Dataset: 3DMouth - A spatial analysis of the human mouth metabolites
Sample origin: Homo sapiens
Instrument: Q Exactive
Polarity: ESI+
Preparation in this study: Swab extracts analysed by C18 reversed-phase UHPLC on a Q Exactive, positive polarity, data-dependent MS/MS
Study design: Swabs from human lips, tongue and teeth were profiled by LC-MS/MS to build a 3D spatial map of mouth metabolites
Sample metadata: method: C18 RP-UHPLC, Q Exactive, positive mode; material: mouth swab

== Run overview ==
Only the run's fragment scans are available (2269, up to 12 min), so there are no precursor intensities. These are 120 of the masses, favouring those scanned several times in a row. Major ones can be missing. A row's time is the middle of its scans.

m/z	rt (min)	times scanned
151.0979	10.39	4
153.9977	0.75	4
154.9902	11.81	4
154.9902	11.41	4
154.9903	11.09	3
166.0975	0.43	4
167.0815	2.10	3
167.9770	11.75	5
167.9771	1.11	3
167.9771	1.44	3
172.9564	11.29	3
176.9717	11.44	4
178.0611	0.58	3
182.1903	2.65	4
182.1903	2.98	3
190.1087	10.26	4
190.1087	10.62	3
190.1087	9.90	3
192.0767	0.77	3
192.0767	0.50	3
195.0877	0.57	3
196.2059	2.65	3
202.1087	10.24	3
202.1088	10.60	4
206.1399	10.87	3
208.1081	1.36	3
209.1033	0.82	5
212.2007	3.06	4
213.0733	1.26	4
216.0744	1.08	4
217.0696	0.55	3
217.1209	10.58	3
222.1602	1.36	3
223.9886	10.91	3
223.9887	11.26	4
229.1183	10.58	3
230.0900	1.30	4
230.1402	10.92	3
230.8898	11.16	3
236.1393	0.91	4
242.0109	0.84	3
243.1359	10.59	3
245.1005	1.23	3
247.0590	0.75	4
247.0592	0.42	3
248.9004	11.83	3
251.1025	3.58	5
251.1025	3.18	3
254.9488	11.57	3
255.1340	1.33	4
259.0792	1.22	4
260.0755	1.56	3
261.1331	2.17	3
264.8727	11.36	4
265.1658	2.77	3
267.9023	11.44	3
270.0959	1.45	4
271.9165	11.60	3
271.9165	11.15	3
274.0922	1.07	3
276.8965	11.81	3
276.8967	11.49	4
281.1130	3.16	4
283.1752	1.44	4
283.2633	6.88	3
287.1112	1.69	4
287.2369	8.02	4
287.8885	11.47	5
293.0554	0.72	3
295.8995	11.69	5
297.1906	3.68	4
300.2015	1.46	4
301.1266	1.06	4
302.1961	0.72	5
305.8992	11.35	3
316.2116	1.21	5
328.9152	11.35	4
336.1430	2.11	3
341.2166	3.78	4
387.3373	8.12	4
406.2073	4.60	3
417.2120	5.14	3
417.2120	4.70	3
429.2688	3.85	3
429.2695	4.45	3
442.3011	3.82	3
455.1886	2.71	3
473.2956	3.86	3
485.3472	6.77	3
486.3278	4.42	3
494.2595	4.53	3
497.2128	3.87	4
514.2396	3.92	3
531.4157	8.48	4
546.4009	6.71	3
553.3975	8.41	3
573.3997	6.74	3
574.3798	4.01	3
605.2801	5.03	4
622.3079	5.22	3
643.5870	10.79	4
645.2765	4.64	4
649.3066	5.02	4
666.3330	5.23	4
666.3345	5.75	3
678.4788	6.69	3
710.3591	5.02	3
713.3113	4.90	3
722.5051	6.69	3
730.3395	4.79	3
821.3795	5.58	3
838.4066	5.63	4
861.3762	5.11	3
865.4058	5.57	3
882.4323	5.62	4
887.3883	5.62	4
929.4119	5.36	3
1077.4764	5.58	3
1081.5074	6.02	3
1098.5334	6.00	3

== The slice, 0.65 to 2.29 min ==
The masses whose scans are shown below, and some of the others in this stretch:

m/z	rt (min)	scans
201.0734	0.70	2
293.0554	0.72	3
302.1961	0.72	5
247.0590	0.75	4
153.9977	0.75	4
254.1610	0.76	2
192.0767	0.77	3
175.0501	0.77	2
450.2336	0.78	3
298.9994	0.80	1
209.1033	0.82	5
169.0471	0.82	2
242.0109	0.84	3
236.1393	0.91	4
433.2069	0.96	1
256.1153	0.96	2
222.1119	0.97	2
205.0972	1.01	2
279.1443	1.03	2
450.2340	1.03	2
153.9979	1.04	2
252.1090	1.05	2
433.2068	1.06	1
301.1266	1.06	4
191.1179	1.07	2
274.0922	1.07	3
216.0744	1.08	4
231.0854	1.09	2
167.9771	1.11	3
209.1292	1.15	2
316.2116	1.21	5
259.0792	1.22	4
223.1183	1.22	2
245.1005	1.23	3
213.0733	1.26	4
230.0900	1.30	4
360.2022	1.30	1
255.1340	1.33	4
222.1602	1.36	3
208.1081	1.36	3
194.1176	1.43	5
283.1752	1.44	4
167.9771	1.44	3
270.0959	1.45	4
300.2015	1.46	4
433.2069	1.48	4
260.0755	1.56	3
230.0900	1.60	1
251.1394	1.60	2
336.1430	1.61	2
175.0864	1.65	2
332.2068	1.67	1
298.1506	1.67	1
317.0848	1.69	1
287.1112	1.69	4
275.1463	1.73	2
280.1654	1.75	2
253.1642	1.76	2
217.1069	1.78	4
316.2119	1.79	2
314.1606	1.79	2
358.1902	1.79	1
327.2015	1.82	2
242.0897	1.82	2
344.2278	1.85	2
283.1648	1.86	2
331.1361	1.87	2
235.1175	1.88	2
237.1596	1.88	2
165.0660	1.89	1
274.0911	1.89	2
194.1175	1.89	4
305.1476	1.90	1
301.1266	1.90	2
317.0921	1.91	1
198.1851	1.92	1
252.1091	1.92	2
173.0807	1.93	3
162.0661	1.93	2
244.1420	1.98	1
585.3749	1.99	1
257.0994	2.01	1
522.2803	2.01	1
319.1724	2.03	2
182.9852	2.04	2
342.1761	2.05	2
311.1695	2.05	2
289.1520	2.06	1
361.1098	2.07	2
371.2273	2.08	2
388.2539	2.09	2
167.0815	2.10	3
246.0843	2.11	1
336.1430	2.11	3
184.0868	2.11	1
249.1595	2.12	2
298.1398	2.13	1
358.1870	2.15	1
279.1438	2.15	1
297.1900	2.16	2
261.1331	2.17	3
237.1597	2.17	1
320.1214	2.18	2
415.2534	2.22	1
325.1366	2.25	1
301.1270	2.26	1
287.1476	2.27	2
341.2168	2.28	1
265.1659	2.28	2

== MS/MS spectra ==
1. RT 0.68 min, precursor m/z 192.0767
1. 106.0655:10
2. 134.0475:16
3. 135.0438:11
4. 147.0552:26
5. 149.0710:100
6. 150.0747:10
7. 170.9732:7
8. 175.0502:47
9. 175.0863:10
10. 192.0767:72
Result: Ion formula C9H10N3O2+; adduct and structure open.
Fragment ions:
106.0655: C7H8N+ loss of C2H2N2O2
134.0475: C7H6N2O+•
135.0438: C8H7O2+ loss of CH3N3
147.0552: C8H7N2O+ loss of CH3NO
149.0710: C8H9N2O+ loss of HNCO
175.0502: C9H7N2O2+ loss of NH3
192.0767: C9H10N3O2+ (precursor)

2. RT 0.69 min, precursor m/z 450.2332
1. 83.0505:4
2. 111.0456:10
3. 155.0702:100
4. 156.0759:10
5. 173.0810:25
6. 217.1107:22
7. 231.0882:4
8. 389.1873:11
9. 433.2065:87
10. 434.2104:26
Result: Ion formula C20H36NO10+; adduct and structure open. Likely class: Carboxylic acids and derivatives.
Fragment ions:
173.0810: C8H13O4+
217.1107: C13H15NO2+•
433.2065: C20H33O10+ loss of NH3

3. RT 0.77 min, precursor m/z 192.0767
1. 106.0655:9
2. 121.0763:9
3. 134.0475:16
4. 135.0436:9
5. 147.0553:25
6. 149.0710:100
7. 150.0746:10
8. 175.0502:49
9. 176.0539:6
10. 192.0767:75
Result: Ion formula C9H10N3O2+; adduct and structure open.
Fragment ions:
106.0655: C7H8N+ loss of C2H2N2O2
121.0763: C7H9N2+ loss of C2HNO2
134.0475: C7H6N2O+•
135.0436: C8H7O2+ loss of CH3N3
147.0553: C8H7N2O+ loss of CH3NO
149.0710: C8H9N2O+ loss of HNCO
175.0502: C9H7N2O2+ loss of NH3
192.0767: C9H10N3O2+ (precursor)

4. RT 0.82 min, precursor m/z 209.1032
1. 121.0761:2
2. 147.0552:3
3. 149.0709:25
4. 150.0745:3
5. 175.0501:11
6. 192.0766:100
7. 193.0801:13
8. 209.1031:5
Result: Ion formula C9H13N4O2+; adduct and structure open.
Fragment ions:
149.0709: C8H9N2O+ loss of CH4N2O
192.0766: C9H10N3O2+ loss of NH3
209.1031: C9H13N4O2+ (precursor)

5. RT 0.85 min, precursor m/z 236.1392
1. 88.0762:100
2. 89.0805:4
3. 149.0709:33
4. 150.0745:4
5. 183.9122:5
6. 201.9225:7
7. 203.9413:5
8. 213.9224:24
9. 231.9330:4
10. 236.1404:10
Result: Ion C12H18N3O2+, likely [M+H]+ of C12H17N3O2; structure open.
Structure candidates for C12H17N3O2 [M+H]+, most likely first:
N-(3-amino-4-methylphenyl)morpholine-4-carboxamide, Cc1ccc(NC(=O)N2CCOCC2)cc1N, p=0.23
N-(5-amino-2-methylphenyl)morpholine-4-carboxamide, Cc1ccc(N)cc1NC(=O)N1CCOCC1, p=0.05
other, p=0.72
Fragment ions:
88.0762: C4H10NO+
149.0709: C8H9N2O+ loss of C4H9NO
236.1404: C12H18N3O2+ (precursor)

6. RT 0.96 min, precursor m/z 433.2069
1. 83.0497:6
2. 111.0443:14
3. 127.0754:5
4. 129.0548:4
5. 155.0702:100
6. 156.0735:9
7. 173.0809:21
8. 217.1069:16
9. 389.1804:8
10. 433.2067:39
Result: Ion formula C20H33O10+; adduct and structure open. Likely class: Carboxylic acids and derivatives.
Fragment ions:
83.0497: C5H7O+
111.0443: C6H7O2+
127.0754: C7H11O2+
129.0548: C6H9O3+
173.0809: C8H13O4+
217.1069: C10H17O5+
389.1804: C18H29O9+ loss of C2H4O
433.2067: C20H33O10+ (precursor)

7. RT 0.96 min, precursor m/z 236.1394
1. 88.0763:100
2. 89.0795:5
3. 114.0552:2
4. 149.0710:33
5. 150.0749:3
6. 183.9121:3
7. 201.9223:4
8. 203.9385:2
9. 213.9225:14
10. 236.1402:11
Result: Ion C12H18N3O2+, likely [M+H]+ of C12H17N3O2; structure open.
Structure candidates for C12H17N3O2 [M+H]+, most likely first:
N-(3-amino-4-methylphenyl)morpholine-4-carboxamide, Cc1ccc(NC(=O)N2CCOCC2)cc1N, p=0.23
N-(5-amino-2-methylphenyl)morpholine-4-carboxamide, Cc1ccc(N)cc1NC(=O)N1CCOCC1, p=0.05
other, p=0.72
Fragment ions:
88.0763: C4H10NO+
149.0710: C8H9N2O+ loss of C4H9NO
236.1402: C12H18N3O2+ (precursor)

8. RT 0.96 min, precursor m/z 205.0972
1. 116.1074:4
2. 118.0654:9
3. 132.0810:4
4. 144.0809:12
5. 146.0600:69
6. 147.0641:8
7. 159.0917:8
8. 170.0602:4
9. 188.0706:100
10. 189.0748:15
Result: Tryptophan, C11H12N2O2, [M+H]+, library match (level 2). SMILES c1ccc2c(CC(N)C(=O)O)c[nH]c2c1 Ambiguous: O=C(O)CNCc1c[nH]c2ccccc12 fits too. Belongs to Organoheterocyclic compounds / Indoles and derivatives.
Fragment ions:
118.0654: C8H8N+ loss of C3H5NO2
132.0810: C9H10N+ loss of C2H3NO2
144.0809: C10H10N+ loss of CH3NO2
146.0600: C9H8NO+ loss of C2H5NO
159.0917: C10H11N2+ loss of CH2O2
170.0602: C11H8NO+ loss of H2O + NH3
188.0706: C11H10NO2+ loss of NH3

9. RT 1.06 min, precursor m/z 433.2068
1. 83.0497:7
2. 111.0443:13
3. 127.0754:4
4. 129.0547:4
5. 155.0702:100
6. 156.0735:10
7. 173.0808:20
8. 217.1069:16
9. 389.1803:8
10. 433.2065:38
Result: Ion formula C20H33O10+; adduct and structure open. Likely class: Carboxylic acids and derivatives.
Fragment ions:
83.0497: C5H7O+
111.0443: C6H7O2+
127.0754: C7H11O2+
129.0547: C6H9O3+
173.0808: C8H13O4+
217.1069: C10H17O5+
389.1803: C18H29O9+ loss of C2H4O
433.2065: C20H33O10+ (precursor)

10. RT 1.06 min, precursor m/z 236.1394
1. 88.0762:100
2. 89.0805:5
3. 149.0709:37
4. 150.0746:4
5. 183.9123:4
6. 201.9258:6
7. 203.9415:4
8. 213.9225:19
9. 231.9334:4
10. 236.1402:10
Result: Ion C12H18N3O2+, likely [M+H]+ of C12H17N3O2; structure open.
Structure candidates for C12H17N3O2 [M+H]+, most likely first:
N-(3-amino-4-methylphenyl)morpholine-4-carboxamide, Cc1ccc(NC(=O)N2CCOCC2)cc1N, p=0.23
N-(5-amino-2-methylphenyl)morpholine-4-carboxamide, Cc1ccc(N)cc1NC(=O)N1CCOCC1, p=0.05
other, p=0.72
Fragment ions:
88.0762: C4H10NO+
149.0709: C8H9N2O+ loss of C4H9NO
236.1402: C12H18N3O2+ (precursor)

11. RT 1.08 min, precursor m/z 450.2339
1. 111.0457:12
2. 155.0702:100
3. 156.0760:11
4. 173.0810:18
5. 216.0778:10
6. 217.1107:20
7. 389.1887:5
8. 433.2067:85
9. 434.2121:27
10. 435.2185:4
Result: Ion formula C20H36NO10+; adduct and structure open. Likely class: Carboxylic acids and derivatives.
Fragment ions:
173.0810: C8H13O4+
216.0778: C13H12O3+•
217.1107: C13H15NO2+•
433.2067: C20H33O10+ loss of NH3

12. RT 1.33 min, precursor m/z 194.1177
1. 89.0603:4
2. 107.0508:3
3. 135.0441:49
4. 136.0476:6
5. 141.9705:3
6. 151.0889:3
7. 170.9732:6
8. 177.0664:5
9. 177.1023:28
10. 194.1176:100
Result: Ion formula C11H16NO2+; adduct and structure open.
Fragment ions:
135.0441: C8H7O2+ loss of C3H9N
194.1176: C11H16NO2+ (precursor)

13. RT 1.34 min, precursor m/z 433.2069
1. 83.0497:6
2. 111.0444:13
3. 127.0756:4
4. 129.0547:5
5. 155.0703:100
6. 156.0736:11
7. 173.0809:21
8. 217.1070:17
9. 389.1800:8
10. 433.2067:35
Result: Ion formula C20H33O10+; adduct and structure open. Likely class: Carboxylic acids and derivatives.
Fragment ions:
83.0497: C5H7O+
111.0444: C6H7O2+
127.0756: C7H11O2+
129.0547: C6H9O3+
173.0809: C8H13O4+
217.1070: C10H17O5+
389.1800: C18H29O9+ loss of C2H4O
433.2067: C20H33O10+ (precursor)

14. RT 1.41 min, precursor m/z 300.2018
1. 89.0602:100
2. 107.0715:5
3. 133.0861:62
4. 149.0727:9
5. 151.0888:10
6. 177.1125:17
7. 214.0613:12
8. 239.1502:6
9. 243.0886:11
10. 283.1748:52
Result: Best structure, with high confidence: Hexaethylene glycol, OCCOCCOCCOCCOCCOCCO (C12H26O7, [M+NH4]+). Likely class: Organooxygen compounds.
Structure candidates for C12H26O7 [M+NH4]+, most likely first:
Hexaethylene glycol, OCCOCCOCCOCCOCCOCCO, p=0.92
other, p=0.08
Fragment ions:
89.0602: C4H9O2+
107.0715: C4H11O3+
239.1502: C10H23O6+ loss of C2H7NO
283.1748: C12H27O7+ loss of NH3

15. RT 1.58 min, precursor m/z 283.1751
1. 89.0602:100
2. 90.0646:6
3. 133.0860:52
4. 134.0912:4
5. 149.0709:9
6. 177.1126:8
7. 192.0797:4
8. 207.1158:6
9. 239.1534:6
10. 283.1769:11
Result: Comes out with scan 14, and together they fit one molecule, C12H26O7, as [M+NH4]+ there and [M+H]+ here. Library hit: Hexaethylene glycol; C12H26O7; [M+H]+; OCCOCCOCCOCCOCCOCCO. (Organooxygen compounds).
Fragment ions:
89.0602: C4H9O2+
177.1126: C8H17O4+
283.1769: C12H27O7+ (precursor)

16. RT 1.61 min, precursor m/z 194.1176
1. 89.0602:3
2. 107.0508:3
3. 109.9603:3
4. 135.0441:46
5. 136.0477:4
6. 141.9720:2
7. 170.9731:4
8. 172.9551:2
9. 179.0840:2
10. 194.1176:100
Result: Ion formula C11H16NO2+; adduct and structure open.
Fragment ions:
135.0441: C8H7O2+ loss of C3H9N
194.1176: C11H16NO2+ (precursor)

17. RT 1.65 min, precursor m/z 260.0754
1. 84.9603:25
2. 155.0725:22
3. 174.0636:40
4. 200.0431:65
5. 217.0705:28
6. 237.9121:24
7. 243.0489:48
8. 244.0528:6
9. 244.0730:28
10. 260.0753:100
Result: Ion C9H11N5NaO3+, likely [M+Na]+ of C9H11N5O3; structure open. Another ion of the same compound would help confirm this.
Fragment ions:
200.0431: C8H7N3NaO2+ loss of CH4N2O
217.0705: C8H10N4NaO2+ loss of HNCO
243.0489: C9H8N4NaO3+ loss of NH3
260.0753: C9H11N5NaO3+ (precursor)

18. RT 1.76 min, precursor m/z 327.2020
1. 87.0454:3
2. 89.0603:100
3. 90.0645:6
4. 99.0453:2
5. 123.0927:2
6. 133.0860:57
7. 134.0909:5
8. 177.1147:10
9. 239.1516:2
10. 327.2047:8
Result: Likely heptaethylene glycol, OCCOCCOCCOCCOCCOCCOCCO (C14H30O8, [M+H]+). Likely class: Organooxygen compounds. A better scan would help confirm this.
Structure candidates for C14H30O8 [M+H]+, most likely first:
heptaethylene glycol, OCCOCCOCCOCCOCCOCCOCCO, p=0.78
other, p=0.22
Fragment ions:
89.0603: C4H9O2+
327.2047: C14H31O8+ (precursor)

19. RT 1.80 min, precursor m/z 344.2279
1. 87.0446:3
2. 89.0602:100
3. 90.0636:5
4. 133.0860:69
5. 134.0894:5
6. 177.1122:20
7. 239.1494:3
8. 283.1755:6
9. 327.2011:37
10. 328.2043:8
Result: Elutes with scan 18, and together they fit one molecule, C14H30O8, as [M+H]+ there and [M+NH4]+ here. Best structure, with high confidence: heptaethylene glycol, OCCOCCOCCOCCOCCOCCOCCO (C14H30O8, [M+NH4]+). Likely class: Organooxygen compounds.
Structure candidates for C14H30O8 [M+NH4]+, most likely first:
heptaethylene glycol, OCCOCCOCCOCCOCCOCCOCCO, p=0.96
other, p=0.04
Fragment ions:
89.0602: C4H9O2+
177.1122: C8H17O4+
283.1755: C12H27O7+ loss of C2H7NO
327.2011: C14H31O8+ loss of NH3

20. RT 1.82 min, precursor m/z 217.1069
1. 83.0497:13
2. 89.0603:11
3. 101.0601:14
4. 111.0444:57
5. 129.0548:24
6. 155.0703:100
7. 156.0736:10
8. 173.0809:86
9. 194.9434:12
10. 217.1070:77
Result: Ion formula C10H17O5+; adduct and structure open.
Fragment ions:
83.0497: C5H7O+
89.0603: C4H9O2+
101.0601: C5H9O2+
111.0444: C6H7O2+
129.0548: C6H9O3+ loss of C4H8O2
173.0809: C8H13O4+ loss of C2H4O
217.1070: C10H17O5+ (precursor)

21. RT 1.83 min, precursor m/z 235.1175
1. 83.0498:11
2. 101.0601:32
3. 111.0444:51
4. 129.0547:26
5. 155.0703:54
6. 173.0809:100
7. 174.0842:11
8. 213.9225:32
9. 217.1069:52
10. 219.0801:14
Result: Ion C10H19O6+, likely [M+H]+ of C10H18O6; structure open.
Structure candidates for C10H18O6 [M+H]+, most likely first:
6-[2-(2-hydroxyethoxy)ethoxy]-6-oxohexanoic acid, O=C(O)CCCCC(=O)OCCOCCO, p=0.10
bis(2-hydroxyethyl) hexanedioate, O=C(CCCCC(=O)OCCO)OCCO, p=0.06
other, p=0.84
Fragment ions:
83.0498: C5H7O+
101.0601: C5H9O2+
111.0444: C6H7O2+
129.0547: C6H9O3+
173.0809: C8H13O4+ loss of C2H6O2
217.1069: C10H17O5+ loss of H2O

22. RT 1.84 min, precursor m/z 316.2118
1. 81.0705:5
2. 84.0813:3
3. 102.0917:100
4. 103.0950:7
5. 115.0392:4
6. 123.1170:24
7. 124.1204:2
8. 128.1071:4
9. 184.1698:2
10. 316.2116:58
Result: Ion C16H30NO5+, likely [M+H]+ of C16H29NO5; structure open. Likely class: Fatty Acyls.
Structure candidates for C16H29NO5 [M+H]+, most likely first:
COC(=O)CCC(=O)OCCN1C(C)(C)CC(O)CC1(C)C, p=0.11
CC1(C)CC(OC(=O)CCCC(=O)O)CC(C)(C)N1CCO (in silico), p=0.03
COC(=O)CCC(=O)OC1CC(C)(C)N(CCO)C(C)(C)C1 (in silico), p=0.03
other, p=0.83
Fragment ions:
81.0705: C6H9+
102.0917: C5H12NO+
115.0392: C5H7O3+
123.1170: C9H15+
316.2116: C16H30NO5+ (precursor)

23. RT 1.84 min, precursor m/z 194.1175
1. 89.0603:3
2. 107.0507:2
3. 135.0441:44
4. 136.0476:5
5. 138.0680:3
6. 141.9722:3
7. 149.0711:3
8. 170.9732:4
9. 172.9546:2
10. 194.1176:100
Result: Ion formula C11H16NO2+; adduct and structure open.
Fragment ions:
135.0441: C8H7O2+ loss of C3H9N
194.1176: C11H16NO2+ (precursor)

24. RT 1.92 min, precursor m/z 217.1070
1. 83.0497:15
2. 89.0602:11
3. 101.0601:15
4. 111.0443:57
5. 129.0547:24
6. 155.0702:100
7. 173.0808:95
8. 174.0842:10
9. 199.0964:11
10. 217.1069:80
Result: Ion formula C10H17O5+; adduct and structure open.
Fragment ions:
83.0497: C5H7O+
89.0602: C4H9O2+
101.0601: C5H9O2+
111.0443: C6H7O2+
129.0547: C6H9O3+ loss of C4H8O2
173.0808: C8H13O4+ loss of C2H4O
199.0964: C10H15O4+ loss of H2O
217.1069: C10H17O5+ (precursor)

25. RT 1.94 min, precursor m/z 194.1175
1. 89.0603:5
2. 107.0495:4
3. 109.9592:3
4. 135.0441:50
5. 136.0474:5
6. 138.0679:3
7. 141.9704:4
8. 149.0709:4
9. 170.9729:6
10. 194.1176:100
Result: Ion formula C11H16NO2+; adduct and structure open.
Fragment ions:
107.0495: C7H7O+ loss of C4H9NO
135.0441: C8H7O2+ loss of C3H9N
194.1176: C11H16NO2+ (precursor)

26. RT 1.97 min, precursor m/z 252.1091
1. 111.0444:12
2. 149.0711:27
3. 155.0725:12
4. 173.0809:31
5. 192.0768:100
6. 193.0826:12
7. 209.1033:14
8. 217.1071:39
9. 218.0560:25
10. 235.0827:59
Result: Ion C10H14N5O3+, likely [M+H]+ of C10H13N5O3; structure open. Likely class: Benzene and substituted derivatives.
Fragment ions:
111.0444: C6H7O2+
149.0711: C8H9N2O+
192.0768: C9H10N3O2+ loss of CH4N2O
209.1033: C9H13N4O2+ loss of HNCO
235.0827: C10H11N4O3+ loss of NH3

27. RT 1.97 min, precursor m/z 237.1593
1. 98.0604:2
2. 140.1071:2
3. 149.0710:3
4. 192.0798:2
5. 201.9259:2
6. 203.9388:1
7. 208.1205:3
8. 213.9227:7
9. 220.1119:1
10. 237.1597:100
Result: Ion formula probably C13H21N2O2+. This spectrum alone may not be enough to confirm it.

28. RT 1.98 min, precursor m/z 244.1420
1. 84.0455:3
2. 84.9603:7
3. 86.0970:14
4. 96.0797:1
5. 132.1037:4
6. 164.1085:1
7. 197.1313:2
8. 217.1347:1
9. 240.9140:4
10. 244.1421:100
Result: Ion formula C12H19N3NaO+; adduct and structure open. Another ion of the same compound would help confirm this.

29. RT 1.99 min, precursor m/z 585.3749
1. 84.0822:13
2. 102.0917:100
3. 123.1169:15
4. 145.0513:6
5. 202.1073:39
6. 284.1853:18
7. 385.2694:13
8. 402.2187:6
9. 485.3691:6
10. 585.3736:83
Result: Ion formula probably C30H53N2O9+.
Structure candidates for C30H52N2O9 [M+H]+, most likely first:
CC1(C)CC(OC(=O)CCC(=O)OC2CC(C)(C)N(CCOC(=O)CCC(=O)O)C(C)(C)C2)CC(C)(C)N1CCO (in silico), p=0.10
other, p=0.90
Fragment ions:
102.0917: C5H12NO+
123.1169: C9H15+
202.1073: C9H16NO4+
284.1853: C15H26NO4+
385.2694: C20H37N2O5+
585.3736: C30H53N2O9+ (precursor)

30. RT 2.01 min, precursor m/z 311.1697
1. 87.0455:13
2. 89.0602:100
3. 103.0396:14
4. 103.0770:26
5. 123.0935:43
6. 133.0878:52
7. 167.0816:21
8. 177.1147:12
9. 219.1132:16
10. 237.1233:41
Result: Ion formula C13H27O8+; adduct and structure open. A better scan would help confirm this. Much of the strong signal is not assigned to this ion.

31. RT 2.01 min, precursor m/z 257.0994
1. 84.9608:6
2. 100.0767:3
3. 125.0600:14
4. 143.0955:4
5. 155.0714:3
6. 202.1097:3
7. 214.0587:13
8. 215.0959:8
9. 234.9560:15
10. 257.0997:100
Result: Ion formula C10H18NaO6+; adduct and structure open. Another ion of the same compound would help confirm this.

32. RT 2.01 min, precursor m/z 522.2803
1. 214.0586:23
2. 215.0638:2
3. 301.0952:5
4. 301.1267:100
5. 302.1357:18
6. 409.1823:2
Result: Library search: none. Tentative formulas, best first: C26H40N3O8+ 0.14.

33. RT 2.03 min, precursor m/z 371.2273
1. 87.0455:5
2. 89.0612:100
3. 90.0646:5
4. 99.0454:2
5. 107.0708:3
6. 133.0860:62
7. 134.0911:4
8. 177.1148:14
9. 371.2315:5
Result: Ion formula C16H35O9+; adduct and structure open. Another ion of the same compound would help confirm this.

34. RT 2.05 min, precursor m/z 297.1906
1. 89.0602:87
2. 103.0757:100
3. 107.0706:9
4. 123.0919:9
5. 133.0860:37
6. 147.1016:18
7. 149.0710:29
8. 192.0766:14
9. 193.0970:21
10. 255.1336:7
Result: Tentatively hexaethylene glycol monomethyl ether, COCCOCCOCCOCCOCCOCCO or a related isomer (C13H28O7, [M+H]+). Likely class: Organooxygen compounds.
Structure candidates for C13H28O7 [M+H]+, most likely first:
hexaethylene glycol monomethyl ether, COCCOCCOCCOCCOCCOCCO, p=0.44
other, p=0.56
Fragment ions:
89.0602: C4H9O2+
103.0757: C5H11O2+
107.0706: C4H11O3+
147.1016: C7H15O3+

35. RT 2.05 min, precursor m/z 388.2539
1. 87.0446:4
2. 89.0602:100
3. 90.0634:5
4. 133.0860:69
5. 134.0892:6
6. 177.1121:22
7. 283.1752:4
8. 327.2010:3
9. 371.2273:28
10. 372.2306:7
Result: Best structure, with high confidence: Octaethylene glycol, OCCOCCOCCOCCOCCOCCOCCOCCO (C16H34O9, [M+NH4]+). Likely class: Organooxygen compounds.
Structure candidates for C16H34O9 [M+NH4]+, most likely first:
Octaethylene glycol, OCCOCCOCCOCCOCCOCCOCCOCCO, p=0.90
other, p=0.10
Fragment ions:
89.0602: C4H9O2+
177.1121: C8H17O4+
371.2273: C16H35O9+ loss of NH3

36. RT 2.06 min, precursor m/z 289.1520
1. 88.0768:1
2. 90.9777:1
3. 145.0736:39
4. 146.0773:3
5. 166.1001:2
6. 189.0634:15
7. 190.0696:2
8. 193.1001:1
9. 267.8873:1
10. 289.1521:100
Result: Ion formula probably C14H22N2NaO3+.
Fragment ions:
145.0736: C7H10N2Na+
189.0634: C8H10N2NaO2+
289.1521: C14H22N2NaO3+ (precursor)

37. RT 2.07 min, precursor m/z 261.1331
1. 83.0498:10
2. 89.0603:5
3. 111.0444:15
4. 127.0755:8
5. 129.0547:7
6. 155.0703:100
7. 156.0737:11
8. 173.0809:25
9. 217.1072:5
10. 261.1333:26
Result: Reads as magnesium adduct ion (MgC12H19N3O2+).

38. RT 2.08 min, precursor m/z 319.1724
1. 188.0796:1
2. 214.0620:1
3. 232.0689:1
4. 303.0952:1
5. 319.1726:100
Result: Ion formula C13H28NaO7+; adduct and structure open. Another ion of the same compound would help confirm this.

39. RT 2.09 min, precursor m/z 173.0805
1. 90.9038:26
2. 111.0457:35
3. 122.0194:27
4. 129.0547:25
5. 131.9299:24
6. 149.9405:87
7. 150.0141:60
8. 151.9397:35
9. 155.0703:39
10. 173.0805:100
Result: Ion formula probably C8H13O4+. A better scan would help confirm this. Much of the strong signal is not assigned to this ion.

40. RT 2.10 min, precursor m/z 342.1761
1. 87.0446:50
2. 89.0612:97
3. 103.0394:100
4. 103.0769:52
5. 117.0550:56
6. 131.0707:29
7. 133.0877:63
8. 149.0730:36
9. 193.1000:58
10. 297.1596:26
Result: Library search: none. No formula scored well. Fragments with one fitting formula: 131.0707 C6H11O3+, 117.0550 C5H9O3+, 103.0394 C4H7O3+, 87.0446 C4H7O2+.

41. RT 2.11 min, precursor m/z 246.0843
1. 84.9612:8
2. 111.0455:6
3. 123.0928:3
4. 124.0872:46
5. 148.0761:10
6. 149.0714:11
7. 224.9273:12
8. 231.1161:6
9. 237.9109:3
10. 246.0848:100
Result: Ion formula probably C10H13N3NaO3+. Another ion of the same compound would help confirm this.
Fragment ions:
123.0928: C7H11N2+
124.0872: C6H10N3+
148.0761: C9H10NO+ loss of CH3N2NaO2
149.0714: C8H9N2O+ loss of C2H4NNaO2
246.0848: C10H13N3NaO3+ (precursor)

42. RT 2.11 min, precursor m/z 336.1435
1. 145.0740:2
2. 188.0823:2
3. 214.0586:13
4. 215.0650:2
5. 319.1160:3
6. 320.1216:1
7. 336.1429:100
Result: Ion C16H19N5NaO2+, likely [M+Na]+ of C16H19N5O2; structure open.
Fragment ions:
145.0740: C7H10N2Na+
188.0823: C10H10N3O+
214.0586: C9H9N3NaO2+
319.1160: C16H16N4NaO2+ loss of NH3
336.1429: C16H19N5NaO2+ (precursor)

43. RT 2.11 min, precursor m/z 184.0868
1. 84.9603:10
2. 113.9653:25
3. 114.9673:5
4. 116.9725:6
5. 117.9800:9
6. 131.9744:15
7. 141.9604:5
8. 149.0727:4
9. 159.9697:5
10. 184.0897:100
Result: Likely inorganic or metal-containing ion.

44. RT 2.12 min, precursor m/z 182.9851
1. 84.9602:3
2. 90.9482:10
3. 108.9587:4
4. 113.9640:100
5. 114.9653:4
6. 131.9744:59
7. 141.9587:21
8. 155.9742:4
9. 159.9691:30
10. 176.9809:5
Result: Likely inorganic or metal-containing ion.

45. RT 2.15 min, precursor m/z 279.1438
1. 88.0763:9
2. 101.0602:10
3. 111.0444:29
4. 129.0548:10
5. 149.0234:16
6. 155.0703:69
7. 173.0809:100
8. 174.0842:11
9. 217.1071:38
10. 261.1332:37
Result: Tentatively O=C(CCCCC(=O)OCCOCCO)OCCO or a related isomer (C12H22O7, [M+H]+). Likely class: Fatty Acyls.
Structure candidates for C12H22O7 [M+H]+, most likely first:
O=C(CCCCC(=O)OCCOCCO)OCCO, p=0.27
6-[2-[2-(2-hydroxyethoxy)ethoxy]ethoxy]-6-oxohexanoic acid, O=C(O)CCCCC(=O)OCCOCCOCCO, p=0.03
other, p=0.70
Fragment ions:
101.0602: C5H9O2+
111.0444: C6H7O2+
129.0548: C6H9O3+
149.0234: C8H5O3+
173.0809: C8H13O4+
217.1071: C10H17O5+ loss of C2H6O2
261.1332: C12H21O6+ loss of H2O

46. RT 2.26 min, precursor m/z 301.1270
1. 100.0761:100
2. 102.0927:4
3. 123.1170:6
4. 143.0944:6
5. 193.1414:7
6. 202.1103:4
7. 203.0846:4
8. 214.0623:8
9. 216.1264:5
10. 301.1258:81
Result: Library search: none. No formula scored well. Fragments with one fitting formula: 123.1170 C9H15+, 100.0761 C5H10NO+.

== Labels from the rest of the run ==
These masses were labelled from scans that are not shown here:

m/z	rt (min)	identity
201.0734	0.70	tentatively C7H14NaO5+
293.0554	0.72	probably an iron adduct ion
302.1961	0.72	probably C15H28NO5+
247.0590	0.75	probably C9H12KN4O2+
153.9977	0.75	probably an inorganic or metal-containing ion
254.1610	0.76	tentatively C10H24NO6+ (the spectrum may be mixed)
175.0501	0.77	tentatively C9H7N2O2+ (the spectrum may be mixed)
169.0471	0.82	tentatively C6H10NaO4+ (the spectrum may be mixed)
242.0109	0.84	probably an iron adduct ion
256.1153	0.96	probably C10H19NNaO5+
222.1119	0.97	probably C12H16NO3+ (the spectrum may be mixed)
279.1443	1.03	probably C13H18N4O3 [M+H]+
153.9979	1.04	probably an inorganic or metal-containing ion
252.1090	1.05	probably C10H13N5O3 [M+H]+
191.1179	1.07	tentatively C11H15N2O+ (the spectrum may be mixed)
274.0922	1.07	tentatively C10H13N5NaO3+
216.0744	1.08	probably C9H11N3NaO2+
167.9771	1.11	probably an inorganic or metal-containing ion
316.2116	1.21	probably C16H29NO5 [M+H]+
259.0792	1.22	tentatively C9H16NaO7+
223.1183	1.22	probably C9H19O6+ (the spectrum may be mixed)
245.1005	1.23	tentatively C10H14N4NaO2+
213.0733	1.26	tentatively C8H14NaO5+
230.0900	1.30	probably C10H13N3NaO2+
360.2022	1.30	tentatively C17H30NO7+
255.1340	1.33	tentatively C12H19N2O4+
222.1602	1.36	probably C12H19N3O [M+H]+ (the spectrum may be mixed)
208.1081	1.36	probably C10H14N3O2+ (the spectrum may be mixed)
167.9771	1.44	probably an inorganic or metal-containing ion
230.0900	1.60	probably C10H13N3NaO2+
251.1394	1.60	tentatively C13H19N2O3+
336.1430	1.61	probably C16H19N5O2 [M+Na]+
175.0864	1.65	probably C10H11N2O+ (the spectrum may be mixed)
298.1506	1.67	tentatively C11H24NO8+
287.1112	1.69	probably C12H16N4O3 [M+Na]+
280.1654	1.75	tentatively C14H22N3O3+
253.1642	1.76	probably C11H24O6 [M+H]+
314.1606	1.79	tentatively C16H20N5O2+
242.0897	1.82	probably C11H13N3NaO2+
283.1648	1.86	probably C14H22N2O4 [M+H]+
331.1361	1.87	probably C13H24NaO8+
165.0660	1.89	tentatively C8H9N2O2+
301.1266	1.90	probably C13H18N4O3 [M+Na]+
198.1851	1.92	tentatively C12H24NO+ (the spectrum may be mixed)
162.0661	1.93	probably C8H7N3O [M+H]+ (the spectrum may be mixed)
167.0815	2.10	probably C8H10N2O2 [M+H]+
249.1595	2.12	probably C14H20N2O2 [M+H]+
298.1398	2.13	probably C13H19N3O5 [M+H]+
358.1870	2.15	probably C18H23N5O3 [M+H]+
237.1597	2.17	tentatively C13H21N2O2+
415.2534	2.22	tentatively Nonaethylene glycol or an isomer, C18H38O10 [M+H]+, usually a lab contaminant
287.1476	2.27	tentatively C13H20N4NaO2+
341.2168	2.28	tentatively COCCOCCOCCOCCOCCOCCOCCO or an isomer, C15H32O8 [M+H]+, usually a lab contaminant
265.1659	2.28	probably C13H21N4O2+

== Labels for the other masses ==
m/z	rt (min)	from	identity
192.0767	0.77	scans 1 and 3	C9H10N3O2+
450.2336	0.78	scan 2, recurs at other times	C20H36NO10+ (perhaps background, or a peak's tail)
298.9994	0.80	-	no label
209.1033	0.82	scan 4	C9H13N4O2+
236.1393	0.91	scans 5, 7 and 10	probably C12H17N3O2 [M+H]+
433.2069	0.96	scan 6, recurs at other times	C20H33O10+ (perhaps background, or a peak's tail)
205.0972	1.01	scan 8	putatively Tryptophan or an isomer, C11H12N2O2 [M+H]+
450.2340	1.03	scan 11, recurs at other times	C20H36NO10+ (perhaps background, or a peak's tail)
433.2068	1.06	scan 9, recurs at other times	C20H33O10+ (perhaps background, or a peak's tail)
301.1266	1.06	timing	probably [M+Na]+ of the molecule that gives 279.1443 (C13H18N4O3)
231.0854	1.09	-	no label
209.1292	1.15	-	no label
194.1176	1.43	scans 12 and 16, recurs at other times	C11H16NO2+ (perhaps background, or a peak's tail)
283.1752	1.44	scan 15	putatively Hexaethylene glycol, C12H26O7 [M+H]+, usually a lab contaminant
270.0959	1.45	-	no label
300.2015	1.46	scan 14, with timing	probably [M+NH4]+ of the molecule that gives 283.1752 (putatively Hexaethylene glycol), usually a lab contaminant
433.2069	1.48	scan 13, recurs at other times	C20H33O10+ (perhaps background, or a peak's tail)
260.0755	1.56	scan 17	probably C9H11N5O3 [M+Na]+
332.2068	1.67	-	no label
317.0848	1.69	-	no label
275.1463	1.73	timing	probably [M+Na]+ of the molecule that gives 253.1642 (C11H24O6)
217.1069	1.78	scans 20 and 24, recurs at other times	C10H17O5+ (perhaps background, or a peak's tail)
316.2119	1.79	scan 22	probably C16H29NO5 [M+H]+
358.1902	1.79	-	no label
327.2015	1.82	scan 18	likely heptaethylene glycol, C14H30O8 [M+H]+, usually a lab contaminant
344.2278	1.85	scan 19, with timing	probably [M+NH4]+ of the molecule that gives 327.2015 (likely heptaethylene glycol), usually a lab contaminant
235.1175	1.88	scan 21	probably C10H18O6 [M+H]+
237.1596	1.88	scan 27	tentatively C13H21N2O2+
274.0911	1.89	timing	probably [M+Na]+ of the molecule that gives 252.1091 (C10H13N5O3)
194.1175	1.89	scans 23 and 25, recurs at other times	C11H16NO2+ (perhaps background, or a peak's tail)
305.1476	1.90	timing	probably [M+Na]+ of the molecule that gives 283.1648 (C14H22N2O4)
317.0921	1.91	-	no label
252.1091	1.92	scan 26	probably C10H13N5O3 [M+H]+
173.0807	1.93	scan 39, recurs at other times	tentatively C8H13O4+ (the spectrum may be mixed) (perhaps background, or a peak's tail)
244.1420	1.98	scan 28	probably C12H19N3NaO+
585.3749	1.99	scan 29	tentatively C30H53N2O9+
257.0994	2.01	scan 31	probably C10H18NaO6+
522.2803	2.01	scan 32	no label
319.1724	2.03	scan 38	probably C13H28NaO7+
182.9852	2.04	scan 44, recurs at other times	probably an inorganic or metal-containing ion (perhaps background, or a peak's tail)
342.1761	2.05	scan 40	no label
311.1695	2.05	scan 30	probably C13H27O8+ (the spectrum may be mixed)
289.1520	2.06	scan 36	tentatively C14H22N2NaO3+
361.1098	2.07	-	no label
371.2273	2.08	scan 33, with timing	probably [M+H]+ of the molecule that gives 388.2539 (Octaethylene glycol), usually a lab contaminant
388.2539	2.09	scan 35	Octaethylene glycol, C16H34O9 [M+NH4]+, usually a lab contaminant
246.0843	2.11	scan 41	tentatively C10H13N3NaO3+
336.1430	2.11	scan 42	probably C16H19N5O2 [M+Na]+
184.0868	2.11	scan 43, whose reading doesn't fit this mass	no label
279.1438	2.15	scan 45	tentatively O=C(CCCCC(=O)OCCOCCO)OCCO or an isomer, C12H22O7 [M+H]+, usually a lab contaminant
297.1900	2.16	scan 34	tentatively hexaethylene glycol monomethyl ether or an isomer, C13H28O7 [M+H]+, usually a lab contaminant
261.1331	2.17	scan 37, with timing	probably [M+H-H2O]+ of the molecule that gives 279.1438 (tentatively O=C(CCCCC(=O)OCCOCCO)OCCO or an isomer), usually a lab contaminant
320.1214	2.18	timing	probably [M+Na]+ of the molecule that gives 298.1398 (C13H19N3O5)
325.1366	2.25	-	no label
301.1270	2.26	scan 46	no label

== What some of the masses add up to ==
- At 1.03 min, 2 masses probably come from one molecule, C13H18N4O3: 279.1443 [M+H]+ and 301.1266 [M+Na]+.
- At 1.44 min, 2 masses probably come from one molecule, putatively Hexaethylene glycol (C12H26O7), usually a lab contaminant: 283.1752 [M+H]+ and 300.2015 [M+NH4]+.
- At 1.76 min, 2 masses probably come from one molecule, C11H24O6: 253.1642 [M+H]+ and 275.1463 [M+Na]+.
- At 1.82 min, 2 masses probably come from one molecule, likely heptaethylene glycol (C14H30O8), usually a lab contaminant: 327.2015 [M+H]+ and 344.2278 [M+NH4]+.
- At 1.86 min, 2 masses probably come from one molecule, C14H22N2O4: 283.1648 [M+H]+ and 305.1476 [M+Na]+.
- At 1.92 min, 2 masses probably come from one molecule, C10H13N5O3: 252.1091 [M+H]+ and 274.0911 [M+Na]+.
- At 2.09 min, 2 masses probably come from one molecule, Octaethylene glycol (C16H34O9), usually a lab contaminant: 388.2539 [M+NH4]+ and 371.2273 [M+H]+.
- At 2.13 min, 2 masses probably come from one molecule, C13H19N3O5: 298.1398 [M+H]+ and 320.1214 [M+Na]+.
- At 2.15 min, 2 masses probably come from one molecule, tentatively O=C(CCCCC(=O)OCCOCCO)OCCO or an isomer (C12H22O7), usually a lab contaminant: 279.1438 [M+H]+ and 261.1331 [M+H-H2O]+.